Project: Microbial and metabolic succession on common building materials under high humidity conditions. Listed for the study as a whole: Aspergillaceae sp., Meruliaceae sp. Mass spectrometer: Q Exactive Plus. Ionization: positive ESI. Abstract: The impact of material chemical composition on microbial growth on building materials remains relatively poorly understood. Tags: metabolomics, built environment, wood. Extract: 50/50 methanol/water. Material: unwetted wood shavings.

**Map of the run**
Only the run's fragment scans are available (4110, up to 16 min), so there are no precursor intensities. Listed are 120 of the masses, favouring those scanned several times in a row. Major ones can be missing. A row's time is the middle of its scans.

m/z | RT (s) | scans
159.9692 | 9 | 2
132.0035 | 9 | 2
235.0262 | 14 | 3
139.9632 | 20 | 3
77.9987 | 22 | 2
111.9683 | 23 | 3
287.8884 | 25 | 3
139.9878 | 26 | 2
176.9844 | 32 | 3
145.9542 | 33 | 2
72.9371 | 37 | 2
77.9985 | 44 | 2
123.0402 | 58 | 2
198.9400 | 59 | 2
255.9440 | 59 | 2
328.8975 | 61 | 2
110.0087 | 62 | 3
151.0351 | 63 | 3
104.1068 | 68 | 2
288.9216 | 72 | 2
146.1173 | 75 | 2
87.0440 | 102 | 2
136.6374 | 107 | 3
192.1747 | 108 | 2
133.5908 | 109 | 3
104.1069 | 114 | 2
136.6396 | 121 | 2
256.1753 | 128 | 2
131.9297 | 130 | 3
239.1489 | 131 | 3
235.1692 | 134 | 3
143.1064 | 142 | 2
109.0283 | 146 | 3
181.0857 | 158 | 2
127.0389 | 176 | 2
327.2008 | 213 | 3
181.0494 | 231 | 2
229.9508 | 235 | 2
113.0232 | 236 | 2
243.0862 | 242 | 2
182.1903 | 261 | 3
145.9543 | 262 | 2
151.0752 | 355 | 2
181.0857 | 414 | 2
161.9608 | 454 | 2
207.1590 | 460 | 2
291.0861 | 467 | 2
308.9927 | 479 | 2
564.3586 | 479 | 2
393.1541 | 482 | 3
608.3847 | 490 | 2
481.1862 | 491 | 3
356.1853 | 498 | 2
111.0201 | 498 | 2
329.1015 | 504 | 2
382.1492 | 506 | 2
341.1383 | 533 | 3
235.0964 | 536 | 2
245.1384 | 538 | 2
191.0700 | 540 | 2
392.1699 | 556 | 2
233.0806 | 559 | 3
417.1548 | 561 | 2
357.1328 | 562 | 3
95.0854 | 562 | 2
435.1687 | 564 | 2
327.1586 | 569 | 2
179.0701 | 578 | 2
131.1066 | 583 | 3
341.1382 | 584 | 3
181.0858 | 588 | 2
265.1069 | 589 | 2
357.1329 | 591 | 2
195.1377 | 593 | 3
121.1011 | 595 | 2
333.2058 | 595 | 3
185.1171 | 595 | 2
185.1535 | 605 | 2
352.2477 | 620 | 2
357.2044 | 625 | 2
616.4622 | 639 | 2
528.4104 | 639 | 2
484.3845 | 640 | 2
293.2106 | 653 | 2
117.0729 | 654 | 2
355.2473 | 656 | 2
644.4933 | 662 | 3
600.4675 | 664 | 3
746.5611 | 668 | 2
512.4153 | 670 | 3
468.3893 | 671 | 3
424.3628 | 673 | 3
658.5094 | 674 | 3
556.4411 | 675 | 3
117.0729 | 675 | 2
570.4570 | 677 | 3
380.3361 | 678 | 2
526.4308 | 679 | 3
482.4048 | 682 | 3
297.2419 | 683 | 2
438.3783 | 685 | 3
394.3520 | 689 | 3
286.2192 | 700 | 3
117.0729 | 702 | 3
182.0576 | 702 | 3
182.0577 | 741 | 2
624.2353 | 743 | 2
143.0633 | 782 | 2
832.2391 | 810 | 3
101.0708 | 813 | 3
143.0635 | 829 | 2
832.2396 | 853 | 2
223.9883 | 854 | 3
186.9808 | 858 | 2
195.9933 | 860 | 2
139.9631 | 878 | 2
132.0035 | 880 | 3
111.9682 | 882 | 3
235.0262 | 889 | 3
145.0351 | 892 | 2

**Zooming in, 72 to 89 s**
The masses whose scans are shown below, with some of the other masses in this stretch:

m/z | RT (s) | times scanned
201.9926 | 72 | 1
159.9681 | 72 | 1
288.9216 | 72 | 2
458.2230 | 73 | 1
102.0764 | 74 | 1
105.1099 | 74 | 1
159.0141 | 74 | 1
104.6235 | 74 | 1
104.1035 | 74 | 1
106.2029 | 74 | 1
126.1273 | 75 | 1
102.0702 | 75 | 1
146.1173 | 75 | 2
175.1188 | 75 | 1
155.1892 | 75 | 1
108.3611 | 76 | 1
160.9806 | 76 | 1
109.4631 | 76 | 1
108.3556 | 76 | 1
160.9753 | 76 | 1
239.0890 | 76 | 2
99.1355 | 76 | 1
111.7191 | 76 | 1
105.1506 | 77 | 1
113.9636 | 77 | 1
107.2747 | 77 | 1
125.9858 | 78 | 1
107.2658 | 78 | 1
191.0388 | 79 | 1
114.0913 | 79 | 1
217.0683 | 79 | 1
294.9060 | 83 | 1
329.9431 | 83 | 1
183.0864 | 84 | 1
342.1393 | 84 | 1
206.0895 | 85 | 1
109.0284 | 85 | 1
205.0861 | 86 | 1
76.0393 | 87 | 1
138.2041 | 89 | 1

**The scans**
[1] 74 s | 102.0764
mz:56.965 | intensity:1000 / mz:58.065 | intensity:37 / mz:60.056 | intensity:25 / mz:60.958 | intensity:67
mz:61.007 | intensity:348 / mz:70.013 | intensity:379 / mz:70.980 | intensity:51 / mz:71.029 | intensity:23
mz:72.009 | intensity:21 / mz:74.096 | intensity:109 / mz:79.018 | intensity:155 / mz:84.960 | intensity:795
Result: Unassigned.

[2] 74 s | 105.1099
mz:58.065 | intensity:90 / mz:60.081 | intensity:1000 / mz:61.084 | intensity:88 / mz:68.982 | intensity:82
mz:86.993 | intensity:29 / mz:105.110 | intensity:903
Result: Unknown.

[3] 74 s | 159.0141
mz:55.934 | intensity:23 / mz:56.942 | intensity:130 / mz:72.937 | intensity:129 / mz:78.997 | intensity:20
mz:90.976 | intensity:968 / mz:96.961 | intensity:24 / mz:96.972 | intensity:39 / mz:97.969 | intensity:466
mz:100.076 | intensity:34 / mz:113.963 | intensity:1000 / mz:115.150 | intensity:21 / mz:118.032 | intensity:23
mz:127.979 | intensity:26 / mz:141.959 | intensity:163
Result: Likely inorganic or metal-containing ion.

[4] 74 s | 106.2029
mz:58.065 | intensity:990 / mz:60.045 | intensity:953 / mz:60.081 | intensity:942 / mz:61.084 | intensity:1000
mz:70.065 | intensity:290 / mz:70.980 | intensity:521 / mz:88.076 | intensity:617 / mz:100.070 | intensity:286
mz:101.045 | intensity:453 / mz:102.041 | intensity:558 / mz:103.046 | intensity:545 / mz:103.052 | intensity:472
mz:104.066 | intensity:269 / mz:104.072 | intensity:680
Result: Unknown.

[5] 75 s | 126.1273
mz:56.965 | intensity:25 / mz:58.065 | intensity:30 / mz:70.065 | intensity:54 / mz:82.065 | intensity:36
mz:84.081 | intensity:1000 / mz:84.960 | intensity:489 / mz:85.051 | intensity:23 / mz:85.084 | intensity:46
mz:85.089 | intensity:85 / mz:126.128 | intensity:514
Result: Composition C8H16N+; not identified further.
Assigned peaks:
- 126.128 precursor
- 84.081 C5H10N+
- 70.065 C4H8N+
Structure candidates, most likely first:
- dimethyl-bis(prop-2-enyl)azanium, C=CC[N+](C)(C)CC=C as [M]+, p=0.22
- 1-methyl-1-prop-2-enylpyrrolidin-1-ium, C=CC[N+]1(C)CCCC1 as [M]+, p=0.09
- 1-prop-2-enylpiperidine, C=CCN1CCCCC1 as [M+H]+, p=0.04
- not listed, p=0.65

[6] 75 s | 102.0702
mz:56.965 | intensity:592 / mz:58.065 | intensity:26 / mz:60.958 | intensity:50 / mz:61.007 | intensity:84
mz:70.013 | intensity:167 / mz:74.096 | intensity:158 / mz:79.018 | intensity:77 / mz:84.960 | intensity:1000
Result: Unknown.

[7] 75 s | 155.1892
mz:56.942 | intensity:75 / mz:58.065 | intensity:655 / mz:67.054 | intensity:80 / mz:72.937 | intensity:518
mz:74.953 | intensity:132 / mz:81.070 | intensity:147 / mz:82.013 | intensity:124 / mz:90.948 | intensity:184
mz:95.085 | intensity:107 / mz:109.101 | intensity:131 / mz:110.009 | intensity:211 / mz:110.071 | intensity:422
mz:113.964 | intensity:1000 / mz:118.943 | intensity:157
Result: Unknown.

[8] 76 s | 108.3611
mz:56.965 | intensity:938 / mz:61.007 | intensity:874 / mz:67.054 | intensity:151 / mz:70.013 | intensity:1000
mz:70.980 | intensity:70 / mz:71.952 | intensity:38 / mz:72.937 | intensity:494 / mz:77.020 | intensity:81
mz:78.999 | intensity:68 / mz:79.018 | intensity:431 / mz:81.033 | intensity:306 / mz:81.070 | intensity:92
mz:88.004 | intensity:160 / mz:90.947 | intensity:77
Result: Unassigned.

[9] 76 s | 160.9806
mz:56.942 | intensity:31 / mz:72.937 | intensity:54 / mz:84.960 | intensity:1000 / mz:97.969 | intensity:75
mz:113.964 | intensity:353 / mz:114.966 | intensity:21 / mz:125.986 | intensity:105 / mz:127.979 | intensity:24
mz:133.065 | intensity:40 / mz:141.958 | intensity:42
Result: Likely inorganic or metal-containing ion.

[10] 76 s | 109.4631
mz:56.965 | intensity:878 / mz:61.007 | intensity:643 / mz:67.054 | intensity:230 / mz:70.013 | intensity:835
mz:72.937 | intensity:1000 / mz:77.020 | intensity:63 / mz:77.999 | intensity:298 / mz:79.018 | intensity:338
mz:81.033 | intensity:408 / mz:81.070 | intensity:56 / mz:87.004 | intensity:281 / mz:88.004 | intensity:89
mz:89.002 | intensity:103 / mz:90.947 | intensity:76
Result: Not annotated.

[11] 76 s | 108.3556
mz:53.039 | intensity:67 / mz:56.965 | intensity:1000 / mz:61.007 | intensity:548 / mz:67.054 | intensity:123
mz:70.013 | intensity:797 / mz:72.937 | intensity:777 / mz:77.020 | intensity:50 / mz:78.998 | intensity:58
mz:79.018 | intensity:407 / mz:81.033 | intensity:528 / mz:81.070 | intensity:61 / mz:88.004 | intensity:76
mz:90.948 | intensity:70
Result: No annotation.

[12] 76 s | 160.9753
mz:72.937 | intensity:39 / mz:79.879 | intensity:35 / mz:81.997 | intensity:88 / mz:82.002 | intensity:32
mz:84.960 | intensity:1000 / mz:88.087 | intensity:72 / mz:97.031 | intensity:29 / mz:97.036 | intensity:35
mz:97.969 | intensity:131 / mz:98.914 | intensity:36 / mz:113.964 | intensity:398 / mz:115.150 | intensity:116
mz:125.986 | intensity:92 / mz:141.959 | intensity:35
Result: Likely inorganic or metal-containing ion.

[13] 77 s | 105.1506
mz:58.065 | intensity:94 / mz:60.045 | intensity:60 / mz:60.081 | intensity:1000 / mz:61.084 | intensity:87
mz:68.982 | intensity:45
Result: No confident match or formula.

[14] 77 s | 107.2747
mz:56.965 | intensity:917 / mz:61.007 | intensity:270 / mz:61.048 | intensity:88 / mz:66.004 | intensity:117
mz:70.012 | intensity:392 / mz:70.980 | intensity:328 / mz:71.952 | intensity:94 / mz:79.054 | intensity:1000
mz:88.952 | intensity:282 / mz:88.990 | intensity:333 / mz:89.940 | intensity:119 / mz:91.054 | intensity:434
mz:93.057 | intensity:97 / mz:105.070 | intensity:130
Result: No annotation.

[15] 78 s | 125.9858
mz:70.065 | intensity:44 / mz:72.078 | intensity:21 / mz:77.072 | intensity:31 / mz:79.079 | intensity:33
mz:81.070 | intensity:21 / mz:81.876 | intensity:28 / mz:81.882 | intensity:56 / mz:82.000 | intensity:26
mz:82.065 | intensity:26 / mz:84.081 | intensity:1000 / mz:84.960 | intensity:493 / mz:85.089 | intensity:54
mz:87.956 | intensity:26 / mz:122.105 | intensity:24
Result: Likely inorganic or metal-containing ion.

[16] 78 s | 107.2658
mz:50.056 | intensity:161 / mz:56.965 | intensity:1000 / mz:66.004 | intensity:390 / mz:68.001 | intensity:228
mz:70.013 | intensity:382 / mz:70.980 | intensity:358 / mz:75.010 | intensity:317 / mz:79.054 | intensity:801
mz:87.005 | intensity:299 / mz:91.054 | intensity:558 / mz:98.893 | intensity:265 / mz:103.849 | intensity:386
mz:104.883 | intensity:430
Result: Not annotated.

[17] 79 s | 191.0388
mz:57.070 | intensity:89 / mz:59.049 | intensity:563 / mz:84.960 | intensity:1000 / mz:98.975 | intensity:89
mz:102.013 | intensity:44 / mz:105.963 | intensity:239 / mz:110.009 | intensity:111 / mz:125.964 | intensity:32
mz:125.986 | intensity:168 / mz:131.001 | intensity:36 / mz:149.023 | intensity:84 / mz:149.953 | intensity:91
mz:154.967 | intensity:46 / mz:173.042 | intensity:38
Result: Low-mass fragments fit 59.049 C3H7O+, 57.070 C4H9+.

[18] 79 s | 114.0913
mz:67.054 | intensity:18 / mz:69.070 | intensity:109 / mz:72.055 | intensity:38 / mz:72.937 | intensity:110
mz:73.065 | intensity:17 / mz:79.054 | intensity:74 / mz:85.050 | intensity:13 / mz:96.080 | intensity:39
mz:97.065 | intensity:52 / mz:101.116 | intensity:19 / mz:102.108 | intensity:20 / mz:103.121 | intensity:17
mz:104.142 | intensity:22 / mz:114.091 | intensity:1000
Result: C6H12NO+; most likely C6H11NO as [M+H]+. No structure assigned.
Assigned peaks:
- 114.091 precursor
- 97.065 C6H9O+
- 96.080 C6H10N+
- 79.054 C6H7+
- 73.065 C4H9O+
- 69.070 C5H9+
- 67.054 C5H7+
Structure candidates, most likely first:
- Caprolactam, OC1=NCCCCC1 as [M+H]+, p=0.14
- Aminocaproic acid, NCCCCCC(=O)O as [M+H-H2O]+, p=0.05
- not listed, p=0.81

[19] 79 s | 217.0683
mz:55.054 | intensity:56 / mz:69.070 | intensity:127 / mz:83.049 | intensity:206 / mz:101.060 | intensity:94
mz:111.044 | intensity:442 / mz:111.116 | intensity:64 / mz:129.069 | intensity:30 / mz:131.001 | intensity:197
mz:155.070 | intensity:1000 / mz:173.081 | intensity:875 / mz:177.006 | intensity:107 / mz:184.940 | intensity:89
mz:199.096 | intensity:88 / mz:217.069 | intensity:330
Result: Composition C7H14NaO6+; not identified further. Another ion of the same compound would help confirm this.

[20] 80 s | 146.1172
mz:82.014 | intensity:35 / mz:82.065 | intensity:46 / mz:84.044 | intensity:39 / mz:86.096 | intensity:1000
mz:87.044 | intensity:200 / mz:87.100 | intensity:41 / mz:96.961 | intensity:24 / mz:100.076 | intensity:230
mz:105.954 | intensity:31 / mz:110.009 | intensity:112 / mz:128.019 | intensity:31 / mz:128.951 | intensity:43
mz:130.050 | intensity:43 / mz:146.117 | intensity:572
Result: Composition C7H16NO2+; not identified further.
Assigned peaks:
- 146.117 precursor
- 100.076 C5H10NO+
- 87.044 C4H7O2+
- 86.096 C5H12N+
- 82.065 C5H8N+

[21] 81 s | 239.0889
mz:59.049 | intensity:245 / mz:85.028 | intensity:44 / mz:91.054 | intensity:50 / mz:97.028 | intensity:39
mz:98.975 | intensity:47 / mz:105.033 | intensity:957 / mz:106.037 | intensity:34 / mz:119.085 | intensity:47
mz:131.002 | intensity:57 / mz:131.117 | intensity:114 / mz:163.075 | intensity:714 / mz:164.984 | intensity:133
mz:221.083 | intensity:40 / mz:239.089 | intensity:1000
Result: Tentative composition C10H16NaO5+.
Assigned peaks:
- 239.089 precursor
- 163.075 C10H11O2+
- 119.085 C9H11+
- 105.033 C7H5O+
- 97.028 C5H5O2+
- 91.054 C7H7+
- 85.028 C4H5O2+
- 59.049 C3H7O+

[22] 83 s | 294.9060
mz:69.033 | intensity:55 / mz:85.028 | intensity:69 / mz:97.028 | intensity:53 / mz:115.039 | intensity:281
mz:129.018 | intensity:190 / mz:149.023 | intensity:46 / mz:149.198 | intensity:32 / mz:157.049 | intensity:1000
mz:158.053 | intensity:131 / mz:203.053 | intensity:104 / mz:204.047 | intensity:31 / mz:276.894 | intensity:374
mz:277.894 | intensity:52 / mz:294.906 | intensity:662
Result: Mass differences fit H2O to 276.894. Low-mass fragments fit 85.028 C4H5O2+.

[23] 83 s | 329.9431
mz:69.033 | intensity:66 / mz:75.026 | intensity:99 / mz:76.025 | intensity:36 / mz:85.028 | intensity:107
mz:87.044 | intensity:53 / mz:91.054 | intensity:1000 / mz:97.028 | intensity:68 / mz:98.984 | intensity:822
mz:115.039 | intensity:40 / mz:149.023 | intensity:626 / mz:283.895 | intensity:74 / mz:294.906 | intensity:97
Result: Low-mass fragments fit 91.054 C7H7+, 87.044 C4H7O2+, 85.028 C4H5O2+. Commonly read as 91.054 (benzyl or tropylium), though other structures fit.

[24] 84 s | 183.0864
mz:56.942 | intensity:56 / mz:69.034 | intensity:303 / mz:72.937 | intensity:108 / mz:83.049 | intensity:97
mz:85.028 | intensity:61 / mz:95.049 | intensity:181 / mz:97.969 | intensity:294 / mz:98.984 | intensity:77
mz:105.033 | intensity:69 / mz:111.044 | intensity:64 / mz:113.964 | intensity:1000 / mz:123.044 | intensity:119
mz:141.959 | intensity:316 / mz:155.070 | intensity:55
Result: Composition C6H15O6+; not identified further. Much of the strong signal is not assigned to this ion.

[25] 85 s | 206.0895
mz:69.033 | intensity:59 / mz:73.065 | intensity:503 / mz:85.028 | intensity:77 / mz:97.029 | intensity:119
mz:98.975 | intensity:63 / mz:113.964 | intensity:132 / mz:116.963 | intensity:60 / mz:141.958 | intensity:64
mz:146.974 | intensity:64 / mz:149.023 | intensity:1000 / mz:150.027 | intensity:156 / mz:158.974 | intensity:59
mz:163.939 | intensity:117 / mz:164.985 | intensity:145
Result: Low-mass fragments fit 97.029 C5H5O2+, 85.028 C4H5O2+.

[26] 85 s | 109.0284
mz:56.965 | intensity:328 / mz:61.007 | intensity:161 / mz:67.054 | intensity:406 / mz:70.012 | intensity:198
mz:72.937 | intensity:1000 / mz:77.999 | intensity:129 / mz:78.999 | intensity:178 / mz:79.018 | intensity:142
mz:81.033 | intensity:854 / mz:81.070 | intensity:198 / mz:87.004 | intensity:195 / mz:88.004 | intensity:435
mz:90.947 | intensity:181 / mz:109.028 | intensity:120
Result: Composition C6H5O2+; not identified further. Much of the strong signal is not assigned to this ion.

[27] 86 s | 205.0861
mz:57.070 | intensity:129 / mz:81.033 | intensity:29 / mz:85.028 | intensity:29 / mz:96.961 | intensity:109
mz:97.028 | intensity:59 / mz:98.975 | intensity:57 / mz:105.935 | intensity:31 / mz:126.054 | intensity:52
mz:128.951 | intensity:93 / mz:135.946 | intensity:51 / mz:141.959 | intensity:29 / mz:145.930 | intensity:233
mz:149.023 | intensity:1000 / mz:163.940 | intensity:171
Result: [M+H-H2O]+ of C12H14O4; a weak lead is Monobutyl phthalate, CCCCOC(=O)c1ccccc1C(=O)O or something close to it.
Assigned peaks:
- 149.023 C8H5O3+
- 97.028 C5H5O2+
- 57.070 C4H9+
Structure candidates for C12H14O4 [M+H-H2O]+, most likely first:
- Monobutyl phthalate, CCCCOC(=O)c1ccccc1C(=O)O, p=0.26
- not listed, p=0.74

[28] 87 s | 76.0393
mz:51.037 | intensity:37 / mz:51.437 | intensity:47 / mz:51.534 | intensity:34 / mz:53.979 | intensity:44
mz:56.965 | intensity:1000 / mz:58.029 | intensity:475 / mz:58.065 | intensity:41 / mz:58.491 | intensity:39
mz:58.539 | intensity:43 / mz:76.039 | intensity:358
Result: Composition C2H6NO2+; not identified further.

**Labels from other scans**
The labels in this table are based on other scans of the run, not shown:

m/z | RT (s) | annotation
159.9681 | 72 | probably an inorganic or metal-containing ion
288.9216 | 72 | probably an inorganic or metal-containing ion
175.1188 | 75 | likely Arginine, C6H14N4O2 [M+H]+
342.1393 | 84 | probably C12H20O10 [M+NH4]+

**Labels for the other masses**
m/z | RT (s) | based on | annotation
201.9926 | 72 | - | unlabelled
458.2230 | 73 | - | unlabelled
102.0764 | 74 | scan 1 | unlabelled
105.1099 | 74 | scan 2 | unlabelled
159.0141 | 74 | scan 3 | probably an inorganic or metal-containing ion
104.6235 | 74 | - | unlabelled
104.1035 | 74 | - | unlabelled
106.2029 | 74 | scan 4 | unlabelled
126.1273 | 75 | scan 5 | C8H16N+
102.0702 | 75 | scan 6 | unlabelled
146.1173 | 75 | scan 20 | C7H16NO2+
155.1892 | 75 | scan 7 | unlabelled
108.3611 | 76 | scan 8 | unlabelled
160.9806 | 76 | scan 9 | probably an inorganic or metal-containing ion
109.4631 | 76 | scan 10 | unlabelled
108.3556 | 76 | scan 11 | unlabelled
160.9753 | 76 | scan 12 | probably an inorganic or metal-containing ion
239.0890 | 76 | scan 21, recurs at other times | tentatively C10H16NaO5+ (perhaps background, or a peak's tail)
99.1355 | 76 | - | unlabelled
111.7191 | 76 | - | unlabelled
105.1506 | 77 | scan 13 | unlabelled
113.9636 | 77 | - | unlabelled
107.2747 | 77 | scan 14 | unlabelled
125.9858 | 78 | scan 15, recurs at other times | probably an inorganic or metal-containing ion (perhaps background, or a peak's tail)
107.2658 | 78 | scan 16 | unlabelled
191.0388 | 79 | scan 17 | unlabelled
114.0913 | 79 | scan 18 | probably C6H11NO [M+H]+
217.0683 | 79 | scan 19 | probably C7H14NaO6+
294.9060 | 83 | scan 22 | unlabelled
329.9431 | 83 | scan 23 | unlabelled
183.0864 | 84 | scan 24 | probably C6H15O6+ (the spectrum may be mixed)
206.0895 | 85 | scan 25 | unlabelled
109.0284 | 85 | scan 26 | probably C6H5O2+ (the spectrum may be mixed)
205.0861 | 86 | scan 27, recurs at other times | tentatively Monobutyl phthalate or an isomer, C12H14O4 [M+H-H2O]+, usually a lab contaminant (perhaps background, or a peak's tail)
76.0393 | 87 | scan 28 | probably C2H6NO2+
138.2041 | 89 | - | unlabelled